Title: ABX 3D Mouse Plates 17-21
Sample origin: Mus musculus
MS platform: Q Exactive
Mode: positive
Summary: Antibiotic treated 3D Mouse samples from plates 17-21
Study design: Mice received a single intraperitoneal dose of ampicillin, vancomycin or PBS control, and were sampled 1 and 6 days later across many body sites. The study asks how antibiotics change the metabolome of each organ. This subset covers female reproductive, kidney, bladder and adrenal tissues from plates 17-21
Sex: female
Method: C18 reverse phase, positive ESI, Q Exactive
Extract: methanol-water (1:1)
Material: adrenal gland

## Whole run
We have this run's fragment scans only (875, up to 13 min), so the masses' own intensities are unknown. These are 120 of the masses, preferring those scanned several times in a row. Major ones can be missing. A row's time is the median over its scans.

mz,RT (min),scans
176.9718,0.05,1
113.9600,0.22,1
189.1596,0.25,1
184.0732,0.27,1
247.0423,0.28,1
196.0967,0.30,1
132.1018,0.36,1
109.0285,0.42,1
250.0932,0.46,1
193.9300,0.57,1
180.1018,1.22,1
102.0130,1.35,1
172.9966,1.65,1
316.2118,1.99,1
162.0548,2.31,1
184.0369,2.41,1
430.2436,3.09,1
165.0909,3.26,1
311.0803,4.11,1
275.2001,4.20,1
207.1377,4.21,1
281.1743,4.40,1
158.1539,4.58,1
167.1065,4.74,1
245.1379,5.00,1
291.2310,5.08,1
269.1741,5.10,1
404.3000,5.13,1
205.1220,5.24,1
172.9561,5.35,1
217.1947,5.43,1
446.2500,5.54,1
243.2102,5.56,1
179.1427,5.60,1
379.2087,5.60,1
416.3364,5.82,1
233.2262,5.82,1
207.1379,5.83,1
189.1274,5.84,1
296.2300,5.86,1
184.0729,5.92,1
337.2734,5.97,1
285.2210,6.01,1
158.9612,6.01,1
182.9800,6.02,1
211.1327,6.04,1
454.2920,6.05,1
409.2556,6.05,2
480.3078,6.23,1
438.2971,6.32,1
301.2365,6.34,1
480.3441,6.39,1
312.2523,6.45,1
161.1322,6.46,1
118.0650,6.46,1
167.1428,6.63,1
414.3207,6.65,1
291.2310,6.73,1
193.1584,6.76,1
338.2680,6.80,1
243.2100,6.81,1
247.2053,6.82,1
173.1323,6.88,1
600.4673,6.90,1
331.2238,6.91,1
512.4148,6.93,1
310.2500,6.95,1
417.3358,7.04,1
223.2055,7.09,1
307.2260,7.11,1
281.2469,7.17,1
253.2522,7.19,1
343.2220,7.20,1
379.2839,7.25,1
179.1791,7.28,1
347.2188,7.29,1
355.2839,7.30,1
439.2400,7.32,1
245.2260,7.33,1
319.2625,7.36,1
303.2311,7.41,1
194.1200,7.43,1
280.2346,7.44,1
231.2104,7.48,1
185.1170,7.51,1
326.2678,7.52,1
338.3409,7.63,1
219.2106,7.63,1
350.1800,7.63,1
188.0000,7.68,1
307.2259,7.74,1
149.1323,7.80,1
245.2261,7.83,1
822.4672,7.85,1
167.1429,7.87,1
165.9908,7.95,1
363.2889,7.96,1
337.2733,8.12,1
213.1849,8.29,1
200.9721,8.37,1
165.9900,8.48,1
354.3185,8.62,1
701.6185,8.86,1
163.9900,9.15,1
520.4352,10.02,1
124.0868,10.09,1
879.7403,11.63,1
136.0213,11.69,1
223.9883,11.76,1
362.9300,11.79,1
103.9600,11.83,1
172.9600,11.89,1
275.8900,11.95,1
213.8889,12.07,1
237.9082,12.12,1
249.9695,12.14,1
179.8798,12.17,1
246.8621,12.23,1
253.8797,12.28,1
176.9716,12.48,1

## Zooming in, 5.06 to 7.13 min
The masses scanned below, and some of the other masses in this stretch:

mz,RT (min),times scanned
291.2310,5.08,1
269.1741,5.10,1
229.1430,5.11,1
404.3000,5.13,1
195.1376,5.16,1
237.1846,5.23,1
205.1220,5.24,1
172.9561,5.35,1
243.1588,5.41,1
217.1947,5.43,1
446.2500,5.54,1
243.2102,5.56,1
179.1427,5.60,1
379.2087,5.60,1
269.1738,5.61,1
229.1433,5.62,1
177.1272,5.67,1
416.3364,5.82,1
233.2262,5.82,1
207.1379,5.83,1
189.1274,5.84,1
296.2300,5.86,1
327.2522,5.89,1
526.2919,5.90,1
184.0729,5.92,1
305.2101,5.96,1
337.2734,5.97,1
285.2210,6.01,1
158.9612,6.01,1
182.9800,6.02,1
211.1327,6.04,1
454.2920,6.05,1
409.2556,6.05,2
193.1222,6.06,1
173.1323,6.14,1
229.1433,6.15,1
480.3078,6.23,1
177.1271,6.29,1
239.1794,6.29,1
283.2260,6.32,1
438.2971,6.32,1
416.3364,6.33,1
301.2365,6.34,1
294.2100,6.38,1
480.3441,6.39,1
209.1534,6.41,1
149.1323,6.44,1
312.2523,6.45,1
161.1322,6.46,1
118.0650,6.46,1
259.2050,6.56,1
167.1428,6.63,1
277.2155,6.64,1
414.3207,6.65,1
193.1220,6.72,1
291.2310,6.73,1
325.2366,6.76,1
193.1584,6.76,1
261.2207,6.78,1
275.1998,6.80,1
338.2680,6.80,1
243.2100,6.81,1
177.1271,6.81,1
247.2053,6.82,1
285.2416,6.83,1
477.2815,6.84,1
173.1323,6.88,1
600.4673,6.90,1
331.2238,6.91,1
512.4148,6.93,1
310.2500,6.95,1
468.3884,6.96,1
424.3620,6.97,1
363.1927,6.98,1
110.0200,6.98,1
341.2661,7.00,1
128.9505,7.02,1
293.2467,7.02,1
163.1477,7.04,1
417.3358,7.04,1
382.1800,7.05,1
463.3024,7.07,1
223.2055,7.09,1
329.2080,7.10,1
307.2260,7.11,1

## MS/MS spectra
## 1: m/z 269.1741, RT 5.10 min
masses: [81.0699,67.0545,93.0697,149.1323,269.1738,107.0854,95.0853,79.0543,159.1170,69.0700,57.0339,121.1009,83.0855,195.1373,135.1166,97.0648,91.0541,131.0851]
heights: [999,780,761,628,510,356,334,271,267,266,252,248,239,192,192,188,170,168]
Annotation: The ion is C15H25O4+.
Assigned peaks: m/z 269.1738 C15H25O4+ (precursor); m/z 195.1373 C12H19O2+ (C3H6O2 lost); m/z 159.1170 C12H15+; m/z 149.1323 C11H17+; m/z 135.1166 C10H15+; m/z 131.0851 C10H11+; m/z 121.1009 C9H13+; m/z 107.0854 C8H11+; m/z 97.0648 C6H9O+; m/z 95.0853 C7H11+; m/z 93.0697 C7H9+; m/z 91.0541 C7H7+; m/z 83.0855 C6H11+; m/z 81.0699 C6H9+; m/z 79.0543 C6H7+; m/z 69.0700 C5H9+; m/z 67.0545 C5H7+; m/z 57.0339 C3H5O+

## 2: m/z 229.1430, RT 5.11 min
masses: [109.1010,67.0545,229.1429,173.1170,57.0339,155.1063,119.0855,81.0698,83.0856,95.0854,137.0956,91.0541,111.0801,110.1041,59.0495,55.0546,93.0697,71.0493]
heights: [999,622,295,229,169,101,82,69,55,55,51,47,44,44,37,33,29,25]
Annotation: The ion is C12H21O4+.
Assigned peaks: m/z 229.1429 C12H21O4+ (precursor); m/z 173.1170 C9H17O3+ (C3H4O lost); m/z 155.1063 C9H15O2+ (C3H6O2 lost); m/z 137.0956 C9H13O+ (C3H8O3 lost); m/z 119.0855 C9H11+; m/z 111.0801 C7H11O+; m/z 109.1010 C8H13+; m/z 95.0854 C7H11+; m/z 91.0541 C7H7+; m/z 83.0856 C6H11+; m/z 81.0698 C6H9+; m/z 67.0545 C5H7+; m/z 57.0339 C3H5O+

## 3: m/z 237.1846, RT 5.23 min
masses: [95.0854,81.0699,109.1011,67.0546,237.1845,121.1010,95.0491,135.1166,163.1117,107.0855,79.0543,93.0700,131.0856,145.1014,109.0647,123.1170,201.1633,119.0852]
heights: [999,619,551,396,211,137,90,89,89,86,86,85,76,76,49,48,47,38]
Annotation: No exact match. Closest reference: FA 17:2;O ([M+H-H2O]+ 265.2162), shifted by -28.0313 (-C2H4). That gives C15H25O2+. Treat the relationship as a lead only.
Assigned peaks: m/z 237.1845 C15H25O2+ (precursor); m/z 201.1633 C15H21+ (2 H2O lost); m/z 163.1117 C11H15O+ (C4H10O lost); m/z 135.1166 C10H15+; m/z 123.1170 C9H15+; m/z 121.1010 C9H13+; m/z 119.0852 C9H11+; m/z 109.1011 C8H13+; m/z 109.0647 C7H9O+; m/z 107.0855 C8H11+; m/z 95.0854 C7H11+; m/z 95.0491 C6H7O+; m/z 93.0700 C7H9+; m/z 81.0699 C6H9+; m/z 79.0543 C6H7+; m/z 67.0546 C5H7+

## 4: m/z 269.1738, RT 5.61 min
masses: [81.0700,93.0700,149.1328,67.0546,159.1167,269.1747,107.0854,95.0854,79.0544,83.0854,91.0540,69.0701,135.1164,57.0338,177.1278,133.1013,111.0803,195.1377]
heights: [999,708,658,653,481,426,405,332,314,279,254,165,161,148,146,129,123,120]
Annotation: The ion is C15H25O4+.
Assigned peaks: m/z 269.1747 C15H25O4+ (precursor); m/z 195.1377 C12H19O2+ (C3H6O2 lost); m/z 177.1278 C12H17O+ (C3H8O3 lost); m/z 159.1167 C12H15+; m/z 149.1328 C11H17+; m/z 135.1164 C10H15+; m/z 133.1013 C10H13+; m/z 111.0803 C7H11O+; m/z 107.0854 C8H11+; m/z 95.0854 C7H11+; m/z 93.0700 C7H9+; m/z 91.0540 C7H7+; m/z 83.0854 C6H11+; m/z 81.0700 C6H9+; m/z 79.0544 C6H7+; m/z 69.0701 C5H9+; m/z 67.0546 C5H7+; m/z 57.0338 C3H5O+

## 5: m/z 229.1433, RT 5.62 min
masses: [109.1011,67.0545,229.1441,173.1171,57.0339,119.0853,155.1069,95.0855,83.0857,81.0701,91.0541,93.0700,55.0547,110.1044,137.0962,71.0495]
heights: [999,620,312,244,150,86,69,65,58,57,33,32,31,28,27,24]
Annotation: Ion C12H21O4+, likely [M+H]+ of C12H20O4; structure open.
Assigned peaks: m/z 229.1441 C12H21O4+ (precursor); m/z 173.1171 C9H17O3+ (C3H4O lost); m/z 155.1069 C9H15O2+ (C3H6O2 lost); m/z 119.0853 C9H11+; m/z 109.1011 C8H13+; m/z 95.0855 C7H11+; m/z 83.0857 C6H11+; m/z 81.0701 C6H9+; m/z 67.0545 C5H7+; m/z 57.0339 C3H5O+

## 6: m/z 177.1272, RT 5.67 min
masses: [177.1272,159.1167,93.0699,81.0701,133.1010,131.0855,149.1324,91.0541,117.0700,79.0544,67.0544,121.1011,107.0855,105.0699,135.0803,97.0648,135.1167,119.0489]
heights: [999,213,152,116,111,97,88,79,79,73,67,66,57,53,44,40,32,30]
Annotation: The ion is C12H17O+.
Assigned peaks: m/z 177.1272 C12H17O+ (precursor); m/z 159.1167 C12H15+ (H2O lost); m/z 149.1324 C11H17+ (CO lost); m/z 135.1167 C10H15+ (C2H2O lost); m/z 135.0803 C9H11O+ (C3H6 lost); m/z 133.1010 C10H13+ (C2H4O lost); m/z 131.0855 C10H11+ (C2H6O lost); m/z 121.1011 C9H13+ (C3H4O lost); m/z 119.0489 C8H7O+ (C4H10 lost); m/z 117.0700 C9H9+ (C3H8O lost); m/z 107.0855 C8H11+ (C4H6O lost); m/z 105.0699 C8H9+ (C4H8O lost); m/z 97.0648 C6H9O+ (C6H8 lost); m/z 93.0699 C7H9+ (C5H8O lost); m/z 91.0541 C7H7+ (C5H10O lost); m/z 81.0701 C6H9+ (C6H8O lost); m/z 79.0544 C6H7+ (C6H10O lost); m/z 67.0544 C5H7+

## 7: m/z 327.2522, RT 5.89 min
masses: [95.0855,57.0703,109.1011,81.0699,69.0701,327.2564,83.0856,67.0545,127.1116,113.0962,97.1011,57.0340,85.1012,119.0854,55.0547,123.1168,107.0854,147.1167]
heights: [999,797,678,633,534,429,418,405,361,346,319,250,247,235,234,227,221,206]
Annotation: A weak lead: MG 16:1;O, C19H36O5, [M+H-H2O]+.
Assigned peaks: m/z 327.2564 C19H35O4+ (precursor); m/z 147.1167 C11H15+; m/z 127.1116 C8H15O+; m/z 123.1168 C9H15+; m/z 119.0854 C9H11+; m/z 113.0962 C7H13O+; m/z 109.1011 C8H13+; m/z 107.0854 C8H11+; m/z 97.1011 C7H13+; m/z 95.0855 C7H11+; m/z 85.1012 C6H13+; m/z 83.0856 C6H11+; m/z 81.0699 C6H9+; m/z 69.0701 C5H9+; m/z 67.0545 C5H7+; m/z 57.0703 C4H9+; m/z 57.0340 C3H5O+; m/z 55.0547 C4H7+

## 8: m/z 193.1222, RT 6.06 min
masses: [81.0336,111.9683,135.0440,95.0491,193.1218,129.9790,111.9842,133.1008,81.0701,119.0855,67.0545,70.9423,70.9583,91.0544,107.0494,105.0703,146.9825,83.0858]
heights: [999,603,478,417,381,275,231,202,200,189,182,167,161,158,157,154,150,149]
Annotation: The ion is C12H17O2+.
Chance of each structure for C12H18O3 [M+H-H2O]+: 0.46 2-furan-octanoic acid, O=C(O)CCCCCCCc1ccco1; 0.05 Jasmonic acid, CCC=CCC1C(=O)CCC1CC(=O)O; 0.49 other
Assigned peaks: m/z 193.1218 C12H17O2+ (precursor); m/z 135.0440 C8H7O2+ (C4H10 lost); m/z 133.1008 C10H13+ (C2H4O2 lost); m/z 119.0855 C9H11+ (C3H6O2 lost); m/z 107.0494 C7H7O+ (C5H10O lost); m/z 105.0703 C8H9+ (C4H8O2 lost); m/z 95.0491 C6H7O+ (C6H10O lost); m/z 91.0544 C7H7+; m/z 83.0858 C6H11+; m/z 81.0701 C6H9+; m/z 81.0336 C5H5O+; m/z 67.0545 C5H7+

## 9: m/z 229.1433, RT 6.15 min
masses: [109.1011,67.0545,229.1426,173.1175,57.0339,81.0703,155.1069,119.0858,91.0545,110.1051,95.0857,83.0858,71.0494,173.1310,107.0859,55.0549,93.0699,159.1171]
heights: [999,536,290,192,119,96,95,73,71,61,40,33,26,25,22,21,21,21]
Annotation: Ion C12H21O4+, likely [M+H]+ of C12H20O4; structure open.
Assigned peaks: m/z 229.1426 C12H21O4+ (precursor); m/z 173.1175 C9H17O3+ (C3H4O lost); m/z 155.1069 C9H15O2+ (C3H6O2 lost); m/z 119.0858 C9H11+; m/z 109.1011 C8H13+; m/z 95.0857 C7H11+; m/z 91.0545 C7H7+; m/z 81.0703 C6H9+; m/z 67.0545 C5H7+; m/z 57.0339 C3H5O+

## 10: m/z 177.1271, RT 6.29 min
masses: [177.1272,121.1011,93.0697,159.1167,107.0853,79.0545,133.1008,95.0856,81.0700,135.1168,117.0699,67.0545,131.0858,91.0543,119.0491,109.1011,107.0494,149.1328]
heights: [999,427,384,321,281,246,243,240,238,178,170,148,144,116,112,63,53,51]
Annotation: The ion is C12H17O+.
Assigned peaks: m/z 177.1272 C12H17O+ (precursor); m/z 159.1167 C12H15+ (H2O lost); m/z 149.1328 C11H17+ (CO lost); m/z 135.1168 C10H15+ (C2H2O lost); m/z 133.1008 C10H13+ (C2H4O lost); m/z 131.0858 C10H11+ (C2H6O lost); m/z 121.1011 C9H13+ (C3H4O lost); m/z 119.0491 C8H7O+ (C4H10 lost); m/z 117.0699 C9H9+ (C3H8O lost); m/z 109.1011 C8H13+ (C4H4O lost); m/z 107.0853 C8H11+ (C4H6O lost); m/z 107.0494 C7H7O+ (C5H10 lost); m/z 95.0856 C7H11+ (C5H6O lost); m/z 93.0697 C7H9+ (C5H8O lost); m/z 91.0543 C7H7+ (C5H10O lost); m/z 81.0700 C6H9+ (C6H8O lost); m/z 79.0545 C6H7+ (C6H10O lost); m/z 67.0545 C5H7+

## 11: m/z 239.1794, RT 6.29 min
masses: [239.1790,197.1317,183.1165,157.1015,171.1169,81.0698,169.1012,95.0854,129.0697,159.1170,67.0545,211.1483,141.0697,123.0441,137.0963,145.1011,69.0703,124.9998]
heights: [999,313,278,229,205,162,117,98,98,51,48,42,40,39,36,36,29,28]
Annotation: The ion is C18H23+.
Chance of each structure for C18H24O [M+H-H2O]+: 0.08 CC12CCCC1c1ccc3c(c1CC2)CCC(O)C3; 0.08 CC12CCc3c(ccc4c3CCCC4)C1CCC2O; 0.84 other
Assigned peaks: m/z 239.1790 C18H23+ (precursor); m/z 211.1483 C16H19+ (C2H4 lost); m/z 197.1317 C15H17+ (C3H6 lost); m/z 183.1165 C14H15+ (C4H8 lost); m/z 171.1169 C13H15+ (C5H8 lost); m/z 169.1012 C13H13+ (C5H10 lost); m/z 159.1170 C12H15+ (C6H8 lost); m/z 157.1015 C12H13+ (C6H10 lost); m/z 145.1011 C11H13+ (C7H10 lost); m/z 141.0697 C11H9+ (C7H14 lost); m/z 129.0697 C10H9+; m/z 95.0854 C7H11+; m/z 81.0698 C6H9+; m/z 69.0703 C5H9+; m/z 67.0545 C5H7+

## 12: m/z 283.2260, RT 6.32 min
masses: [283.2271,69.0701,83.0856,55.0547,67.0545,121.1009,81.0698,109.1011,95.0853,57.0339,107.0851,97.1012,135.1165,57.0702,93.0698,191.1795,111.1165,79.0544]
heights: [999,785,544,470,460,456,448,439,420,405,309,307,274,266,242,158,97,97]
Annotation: The ion is C17H31O3+. Class: Glycerolipids.
Assigned peaks: m/z 283.2271 C17H31O3+ (precursor); m/z 191.1795 C14H23+ (C3H8O3 lost); m/z 135.1165 C10H15+; m/z 121.1009 C9H13+; m/z 111.1165 C8H15+; m/z 109.1011 C8H13+; m/z 107.0851 C8H11+; m/z 97.1012 C7H13+; m/z 95.0853 C7H11+; m/z 93.0698 C7H9+; m/z 83.0856 C6H11+; m/z 81.0698 C6H9+; m/z 79.0544 C6H7+; m/z 69.0701 C5H9+; m/z 67.0545 C5H7+; m/z 57.0702 C4H9+; m/z 57.0339 C3H5O+; m/z 55.0547 C4H7+

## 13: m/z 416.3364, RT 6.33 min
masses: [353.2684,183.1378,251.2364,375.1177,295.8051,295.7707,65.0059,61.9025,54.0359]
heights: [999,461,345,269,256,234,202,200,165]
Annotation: The ion is C23H46NO5+.
Chance of each structure for C23H42O5 [M+NH4]+: 0.42 diethyl 2,2,14,14-tetramethyl-8-oxopentadecanedioate, CCOC(=O)C(C)(C)CCCCCC(=O)CCCCCC(C)(C)C(=O)OCC; 0.58 other
Assigned peaks: m/z 353.2684 C21H37O4+; m/z 251.2364 C17H31O+; m/z 183.1378 C11H19O2+

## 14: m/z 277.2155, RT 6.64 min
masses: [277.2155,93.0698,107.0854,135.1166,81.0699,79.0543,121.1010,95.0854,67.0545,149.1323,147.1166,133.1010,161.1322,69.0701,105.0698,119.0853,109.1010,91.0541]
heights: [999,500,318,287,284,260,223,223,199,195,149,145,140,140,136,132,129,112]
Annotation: The ion is C18H29O2+.
Assigned peaks: m/z 277.2155 C18H29O2+ (precursor); m/z 161.1322 C12H17+; m/z 149.1323 C11H17+; m/z 147.1166 C11H15+; m/z 135.1166 C10H15+; m/z 133.1010 C10H13+; m/z 121.1010 C9H13+; m/z 119.0853 C9H11+; m/z 109.1010 C8H13+; m/z 107.0854 C8H11+; m/z 105.0698 C8H9+; m/z 95.0854 C7H11+; m/z 93.0698 C7H9+; m/z 91.0541 C7H7+; m/z 81.0699 C6H9+; m/z 79.0543 C6H7+; m/z 69.0701 C5H9+; m/z 67.0545 C5H7+

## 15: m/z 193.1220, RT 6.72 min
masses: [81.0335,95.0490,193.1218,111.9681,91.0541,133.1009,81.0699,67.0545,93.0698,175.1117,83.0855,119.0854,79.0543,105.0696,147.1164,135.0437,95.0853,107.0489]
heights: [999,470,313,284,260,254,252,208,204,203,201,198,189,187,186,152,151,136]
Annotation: The ion is C12H17O2+.
Assigned peaks: m/z 193.1218 C12H17O2+ (precursor); m/z 175.1117 C12H15O+ (H2O lost); m/z 147.1164 C11H15+ (CH2O2 lost); m/z 135.0437 C8H7O2+ (C4H10 lost); m/z 133.1009 C10H13+ (C2H4O2 lost); m/z 119.0854 C9H11+ (C3H6O2 lost); m/z 107.0489 C7H7O+ (C5H10O lost); m/z 105.0696 C8H9+ (C4H8O2 lost); m/z 95.0853 C7H11+ (C5H6O2 lost); m/z 95.0490 C6H7O+ (C6H10O lost); m/z 93.0698 C7H9+; m/z 91.0541 C7H7+; m/z 83.0855 C6H11+; m/z 81.0699 C6H9+; m/z 81.0335 C5H5O+; m/z 79.0543 C6H7+; m/z 67.0545 C5H7+

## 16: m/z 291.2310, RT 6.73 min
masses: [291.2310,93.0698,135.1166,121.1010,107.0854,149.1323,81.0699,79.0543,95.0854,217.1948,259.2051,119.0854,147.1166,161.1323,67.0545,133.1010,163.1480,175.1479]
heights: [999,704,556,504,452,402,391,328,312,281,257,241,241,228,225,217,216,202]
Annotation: The ion is C19H31O2+. Class: Fatty Acyls.
Assigned peaks: m/z 291.2310 C19H31O2+ (precursor); m/z 259.2051 C18H27O+ (CH4O lost); m/z 217.1948 C16H25+ (C3H6O2 lost); m/z 175.1479 C13H19+; m/z 163.1480 C12H19+; m/z 161.1323 C12H17+; m/z 149.1323 C11H17+; m/z 147.1166 C11H15+; m/z 135.1166 C10H15+; m/z 133.1010 C10H13+; m/z 121.1010 C9H13+; m/z 119.0854 C9H11+; m/z 107.0854 C8H11+; m/z 95.0854 C7H11+; m/z 93.0698 C7H9+; m/z 81.0699 C6H9+; m/z 79.0543 C6H7+; m/z 67.0545 C5H7+

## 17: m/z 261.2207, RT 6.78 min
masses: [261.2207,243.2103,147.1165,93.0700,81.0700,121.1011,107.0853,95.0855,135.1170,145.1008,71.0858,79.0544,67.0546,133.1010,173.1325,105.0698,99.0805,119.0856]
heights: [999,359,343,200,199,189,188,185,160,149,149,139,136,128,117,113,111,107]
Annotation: The ion is C18H29O+. Class: Fatty Acyls.
Assigned peaks: m/z 261.2207 C18H29O+ (precursor); m/z 243.2103 C18H27+ (H2O lost); m/z 173.1325 C13H17+ (C5H12O lost); m/z 147.1165 C11H15+; m/z 145.1008 C11H13+; m/z 135.1170 C10H15+; m/z 133.1010 C10H13+; m/z 121.1011 C9H13+; m/z 119.0856 C9H11+; m/z 107.0853 C8H11+; m/z 105.0698 C8H9+; m/z 99.0805 C6H11O+; m/z 95.0855 C7H11+; m/z 93.0700 C7H9+; m/z 81.0700 C6H9+; m/z 79.0544 C6H7+; m/z 71.0858 C5H11+; m/z 67.0546 C5H7+

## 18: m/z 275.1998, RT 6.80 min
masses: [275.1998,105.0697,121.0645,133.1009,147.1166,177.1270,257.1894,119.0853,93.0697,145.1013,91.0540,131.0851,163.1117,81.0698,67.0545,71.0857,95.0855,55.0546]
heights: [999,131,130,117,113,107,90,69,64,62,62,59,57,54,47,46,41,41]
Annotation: The ion is C18H27O2+. Class: Fatty Acyls.
Assigned peaks: m/z 275.1998 C18H27O2+ (precursor); m/z 257.1894 C18H25O+ (H2O lost); m/z 177.1270 C12H17O+ (C6H10O lost); m/z 163.1117 C11H15O+; m/z 147.1166 C11H15+; m/z 145.1013 C11H13+; m/z 133.1009 C10H13+; m/z 131.0851 C10H11+; m/z 121.0645 C8H9O+; m/z 119.0853 C9H11+; m/z 105.0697 C8H9+; m/z 95.0855 C7H11+; m/z 93.0697 C7H9+; m/z 91.0540 C7H7+; m/z 81.0698 C6H9+; m/z 71.0857 C5H11+; m/z 67.0545 C5H7+; m/z 55.0546 C4H7+

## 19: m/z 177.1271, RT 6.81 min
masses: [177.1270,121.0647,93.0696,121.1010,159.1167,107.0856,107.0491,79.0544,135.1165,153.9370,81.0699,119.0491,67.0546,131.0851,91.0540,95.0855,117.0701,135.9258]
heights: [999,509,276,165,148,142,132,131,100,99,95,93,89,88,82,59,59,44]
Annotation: The ion is C12H17O+.
Assigned peaks: m/z 177.1270 C12H17O+ (precursor); m/z 159.1167 C12H15+ (H2O lost); m/z 135.1165 C10H15+ (C2H2O lost); m/z 131.0851 C10H11+ (C2H6O lost); m/z 121.1010 C9H13+ (C3H4O lost); m/z 121.0647 C8H9O+ (C4H8 lost); m/z 119.0491 C8H7O+ (C4H10 lost); m/z 117.0701 C9H9+ (C3H8O lost); m/z 107.0856 C8H11+ (C4H6O lost); m/z 107.0491 C7H7O+ (C5H10 lost); m/z 95.0855 C7H11+ (C5H6O lost); m/z 93.0696 C7H9+ (C5H8O lost); m/z 91.0540 C7H7+ (C5H10O lost); m/z 81.0699 C6H9+ (C6H8O lost); m/z 79.0544 C6H7+ (C6H10O lost); m/z 67.0546 C5H7+

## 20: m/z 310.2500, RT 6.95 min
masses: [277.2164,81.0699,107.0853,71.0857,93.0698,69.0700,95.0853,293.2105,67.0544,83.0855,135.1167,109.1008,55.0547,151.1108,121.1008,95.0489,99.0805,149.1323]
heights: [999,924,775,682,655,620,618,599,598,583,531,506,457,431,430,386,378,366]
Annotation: By mass alone: 149.1323 C11H17+, 135.1167 C10H15+, 121.1008 C9H13+, 109.1008 C8H13+, 107.0853 C8H11+, 99.0805 C6H11O+, 95.0853 C7H11+, 95.0489 C6H7O+, 93.0698 C7H9+, 83.0855 C6H11+, 81.0699 C6H9+, 71.0857 C5H11+, 69.0700 C5H9+, 67.0544 C5H7+, 55.0547 C4H7+.

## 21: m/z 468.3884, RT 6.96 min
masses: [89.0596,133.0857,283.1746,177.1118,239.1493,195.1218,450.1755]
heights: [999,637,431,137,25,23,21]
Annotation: Ion C24H54NO7+, likely [M+NH4]+ of C24H50O7; structure open. Class: Organooxygen compounds.
Chance of each structure for C24H50O7 [M+NH4]+: 0.15 Hexaethylene glycol monododecyl ether, CCCCCCCCCCCCOCCOCCOCCOCCOCCOCCO; 0.05 CCCCCCCCCCC(C)OCCOCCOCCOCCOCCOCCO (in silico); 0.04 CCCCCCCC(CCCC)OCCOCCOCCOCCOCCOCCO; 0.76 other
Assigned peaks: m/z 283.1746 C12H27O7+

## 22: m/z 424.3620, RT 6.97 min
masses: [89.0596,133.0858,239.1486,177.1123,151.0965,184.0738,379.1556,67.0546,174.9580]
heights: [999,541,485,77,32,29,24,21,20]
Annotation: [M+NH4]+ of C22H46O6; probably Laureth-5, CCCCCCCCCCCCOCCOCCOCCOCCOCCO or a near isomer. Class: Organooxygen compounds.
Chance of each structure for C22H46O6 [M+NH4]+: 0.48 Laureth-5, CCCCCCCCCCCCOCCOCCOCCOCCOCCO; 0.17 CCCCCCCCCCC(C)OCCOCCOCCOCCOCCO; 0.09 CCCCCCCCCC(CC)OCCOCCOCCOCCOCCO; 0.04 CCCCCCCC(CCCC)OCCOCCOCCOCCOCCO; 0.22 other
Assigned peaks: m/z 239.1486 C10H23O6+

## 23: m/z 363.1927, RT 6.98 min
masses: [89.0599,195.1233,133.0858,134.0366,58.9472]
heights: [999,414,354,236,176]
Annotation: By mass alone: 133.0858 C6H13O3+, 89.0599 C4H9O2+. Commonly read as 133.0858 (polyethylene glycol unit), 89.0599 (polyethylene glycol unit), though other structures fit.

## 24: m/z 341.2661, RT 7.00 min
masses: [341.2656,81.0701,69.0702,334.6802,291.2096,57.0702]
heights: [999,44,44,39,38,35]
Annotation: Tentatively Triethylene Glycol Monododecyl Ether, CCCCCCCCCCCCOCCOCCOCCO or a related isomer (C18H38O4, [M+Na]+). Another ion of the same compound would help confirm this.
Assigned peaks: m/z 341.2656 C18H38NaO4+ (precursor); m/z 81.0701 C6H9+; m/z 69.0702 C5H9+; m/z 57.0702 C4H9+

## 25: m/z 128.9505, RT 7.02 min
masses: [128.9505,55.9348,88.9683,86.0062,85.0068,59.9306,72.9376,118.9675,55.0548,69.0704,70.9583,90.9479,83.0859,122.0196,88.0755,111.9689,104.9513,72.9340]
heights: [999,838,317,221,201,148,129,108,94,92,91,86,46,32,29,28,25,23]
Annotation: Reads as inorganic or metal-containing ion.

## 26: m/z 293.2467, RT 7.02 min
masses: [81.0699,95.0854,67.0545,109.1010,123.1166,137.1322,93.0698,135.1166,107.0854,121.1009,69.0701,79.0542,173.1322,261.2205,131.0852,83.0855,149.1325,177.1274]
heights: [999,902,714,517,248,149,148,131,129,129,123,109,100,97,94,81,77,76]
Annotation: A weak lead: FA 18:3 methyl ester, C19H32O2, [M+H]+.
Assigned peaks: m/z 261.2205 C18H29O+ (CH4O lost); m/z 177.1274 C12H17O+; m/z 149.1325 C11H17+; m/z 137.1322 C10H17+; m/z 135.1166 C10H15+; m/z 131.0852 C10H11+; m/z 123.1166 C9H15+; m/z 121.1009 C9H13+; m/z 109.1010 C8H13+; m/z 107.0854 C8H11+; m/z 95.0854 C7H11+; m/z 93.0698 C7H9+; m/z 83.0855 C6H11+; m/z 81.0699 C6H9+; m/z 79.0542 C6H7+; m/z 69.0701 C5H9+; m/z 67.0545 C5H7+

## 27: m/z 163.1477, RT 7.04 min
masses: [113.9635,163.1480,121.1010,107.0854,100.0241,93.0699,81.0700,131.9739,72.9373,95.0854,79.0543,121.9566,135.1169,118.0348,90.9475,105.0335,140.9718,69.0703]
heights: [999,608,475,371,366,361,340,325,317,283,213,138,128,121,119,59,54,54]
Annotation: Tentative composition C12H19+.

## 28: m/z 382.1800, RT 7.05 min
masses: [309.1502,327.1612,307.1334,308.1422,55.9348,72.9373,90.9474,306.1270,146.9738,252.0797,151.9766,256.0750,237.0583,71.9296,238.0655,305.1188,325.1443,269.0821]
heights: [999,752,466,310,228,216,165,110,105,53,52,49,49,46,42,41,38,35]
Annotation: Probably not a sample metabolite as such: iron adduct ion, FeC16H37NO3Cl+.

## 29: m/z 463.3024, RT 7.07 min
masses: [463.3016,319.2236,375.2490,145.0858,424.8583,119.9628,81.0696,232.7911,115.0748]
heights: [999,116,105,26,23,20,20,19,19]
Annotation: Tentative composition C25H44NaO6+.
Assigned peaks: m/z 463.3016 C25H44NaO6+ (precursor); m/z 375.2490 C21H36NaO4+ (C4H8O2 lost); m/z 319.2236 C18H32NaO3+; m/z 145.0858 C7H13O3+; m/z 115.0748 C6H11O2+; m/z 81.0696 C6H9+

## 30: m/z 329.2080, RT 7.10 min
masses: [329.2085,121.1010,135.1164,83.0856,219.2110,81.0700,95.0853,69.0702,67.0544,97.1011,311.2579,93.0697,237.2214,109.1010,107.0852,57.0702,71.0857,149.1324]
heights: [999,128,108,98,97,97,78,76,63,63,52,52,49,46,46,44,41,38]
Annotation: Tentative composition C19H30NaO3+. Another ion of the same compound would help confirm this.
Assigned peaks: m/z 329.2085 C19H30NaO3+ (precursor); m/z 237.2214 C16H29O+ (C3HNaO2 lost); m/z 219.2110 C16H27+; m/z 149.1324 C11H17+; m/z 135.1164 C10H15+; m/z 121.1010 C9H13+; m/z 109.1010 C8H13+; m/z 107.0852 C8H11+; m/z 97.1011 C7H13+; m/z 95.0853 C7H11+; m/z 93.0697 C7H9+; m/z 83.0856 C6H11+; m/z 81.0700 C6H9+; m/z 71.0857 C5H11+; m/z 69.0702 C5H9+; m/z 67.0544 C5H7+; m/z 57.0702 C4H9+

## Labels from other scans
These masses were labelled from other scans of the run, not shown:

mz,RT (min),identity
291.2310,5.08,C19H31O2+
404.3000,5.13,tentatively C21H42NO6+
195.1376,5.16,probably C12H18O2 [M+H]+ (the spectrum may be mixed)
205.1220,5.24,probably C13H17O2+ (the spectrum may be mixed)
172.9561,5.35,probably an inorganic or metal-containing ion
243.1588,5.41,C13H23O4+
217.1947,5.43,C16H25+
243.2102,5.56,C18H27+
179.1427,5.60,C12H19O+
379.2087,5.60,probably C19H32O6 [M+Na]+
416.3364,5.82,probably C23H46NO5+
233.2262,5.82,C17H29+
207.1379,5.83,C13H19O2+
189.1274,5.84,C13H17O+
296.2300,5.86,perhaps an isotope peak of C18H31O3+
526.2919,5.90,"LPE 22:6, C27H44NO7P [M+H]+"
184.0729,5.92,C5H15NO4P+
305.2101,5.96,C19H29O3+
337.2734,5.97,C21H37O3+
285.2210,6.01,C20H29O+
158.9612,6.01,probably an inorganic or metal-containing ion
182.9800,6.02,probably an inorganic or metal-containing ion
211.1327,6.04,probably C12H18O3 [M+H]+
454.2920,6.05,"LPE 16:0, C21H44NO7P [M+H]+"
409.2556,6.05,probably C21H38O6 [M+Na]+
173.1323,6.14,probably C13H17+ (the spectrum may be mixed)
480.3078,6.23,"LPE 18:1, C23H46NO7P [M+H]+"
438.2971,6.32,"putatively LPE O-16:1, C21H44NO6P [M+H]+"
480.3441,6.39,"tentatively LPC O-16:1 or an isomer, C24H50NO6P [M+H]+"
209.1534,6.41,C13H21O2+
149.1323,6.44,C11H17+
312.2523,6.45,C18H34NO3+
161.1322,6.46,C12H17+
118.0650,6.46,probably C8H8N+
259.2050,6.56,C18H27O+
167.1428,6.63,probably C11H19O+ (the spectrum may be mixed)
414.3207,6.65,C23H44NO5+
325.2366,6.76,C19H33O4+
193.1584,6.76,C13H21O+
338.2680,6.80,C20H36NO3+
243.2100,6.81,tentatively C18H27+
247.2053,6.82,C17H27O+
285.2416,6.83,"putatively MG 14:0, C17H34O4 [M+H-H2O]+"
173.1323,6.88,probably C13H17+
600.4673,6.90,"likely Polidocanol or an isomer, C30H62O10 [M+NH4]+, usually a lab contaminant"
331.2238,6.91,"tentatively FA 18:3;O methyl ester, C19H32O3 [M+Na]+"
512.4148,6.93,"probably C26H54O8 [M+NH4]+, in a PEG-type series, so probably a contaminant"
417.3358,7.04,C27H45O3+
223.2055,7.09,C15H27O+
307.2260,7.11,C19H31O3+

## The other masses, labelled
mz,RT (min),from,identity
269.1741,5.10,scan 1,C15H25O4+
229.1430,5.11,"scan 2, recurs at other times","C12H21O4+ (perhaps background, or a peak's tail)"
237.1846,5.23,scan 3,C15H25O2+
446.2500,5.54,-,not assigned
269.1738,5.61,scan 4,C15H25O4+
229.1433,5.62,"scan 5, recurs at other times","probably C12H20O4 [M+H]+ (perhaps background, or a peak's tail)"
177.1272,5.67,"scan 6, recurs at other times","C12H17O+ (perhaps background, or a peak's tail)"
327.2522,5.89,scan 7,"tentatively MG 16:1;O, C19H36O5 [M+H-H2O]+"
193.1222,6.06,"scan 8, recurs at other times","C12H17O2+ (perhaps background, or a peak's tail)"
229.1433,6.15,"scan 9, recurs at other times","probably C12H20O4 [M+H]+ (perhaps background, or a peak's tail)"
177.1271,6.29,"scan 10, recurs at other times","C12H17O+ (perhaps background, or a peak's tail)"
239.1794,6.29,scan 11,C18H23+
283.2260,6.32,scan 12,C17H31O3+
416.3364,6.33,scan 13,C23H46NO5+
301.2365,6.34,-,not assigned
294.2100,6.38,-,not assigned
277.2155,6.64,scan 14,C18H29O2+
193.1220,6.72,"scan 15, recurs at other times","C12H17O2+ (perhaps background, or a peak's tail)"
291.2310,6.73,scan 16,C19H31O2+
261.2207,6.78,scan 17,C18H29O+
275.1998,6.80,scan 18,C18H27O2+
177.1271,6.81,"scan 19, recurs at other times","C12H17O+ (perhaps background, or a peak's tail)"
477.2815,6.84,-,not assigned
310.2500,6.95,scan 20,not assigned
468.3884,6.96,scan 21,"probably C24H50O7 [M+NH4]+, in a PEG-type series, so probably a contaminant"
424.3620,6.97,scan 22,"likely Laureth-5 or an isomer, C22H46O6 [M+NH4]+, usually a lab contaminant"
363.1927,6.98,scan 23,not assigned
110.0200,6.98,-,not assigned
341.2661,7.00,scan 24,"tentatively Triethylene Glycol Monododecyl Ether or an isomer, C18H38O4 [M+Na]+, usually a lab contaminant"
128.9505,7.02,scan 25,probably an inorganic or metal-containing ion
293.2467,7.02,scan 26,"tentatively FA 18:3 methyl ester, C19H32O2 [M+H]+"
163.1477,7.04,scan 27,tentatively C12H19+
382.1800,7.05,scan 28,probably an iron adduct ion
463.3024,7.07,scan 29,tentatively C25H44NaO6+
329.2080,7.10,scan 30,tentatively C19H30NaO3+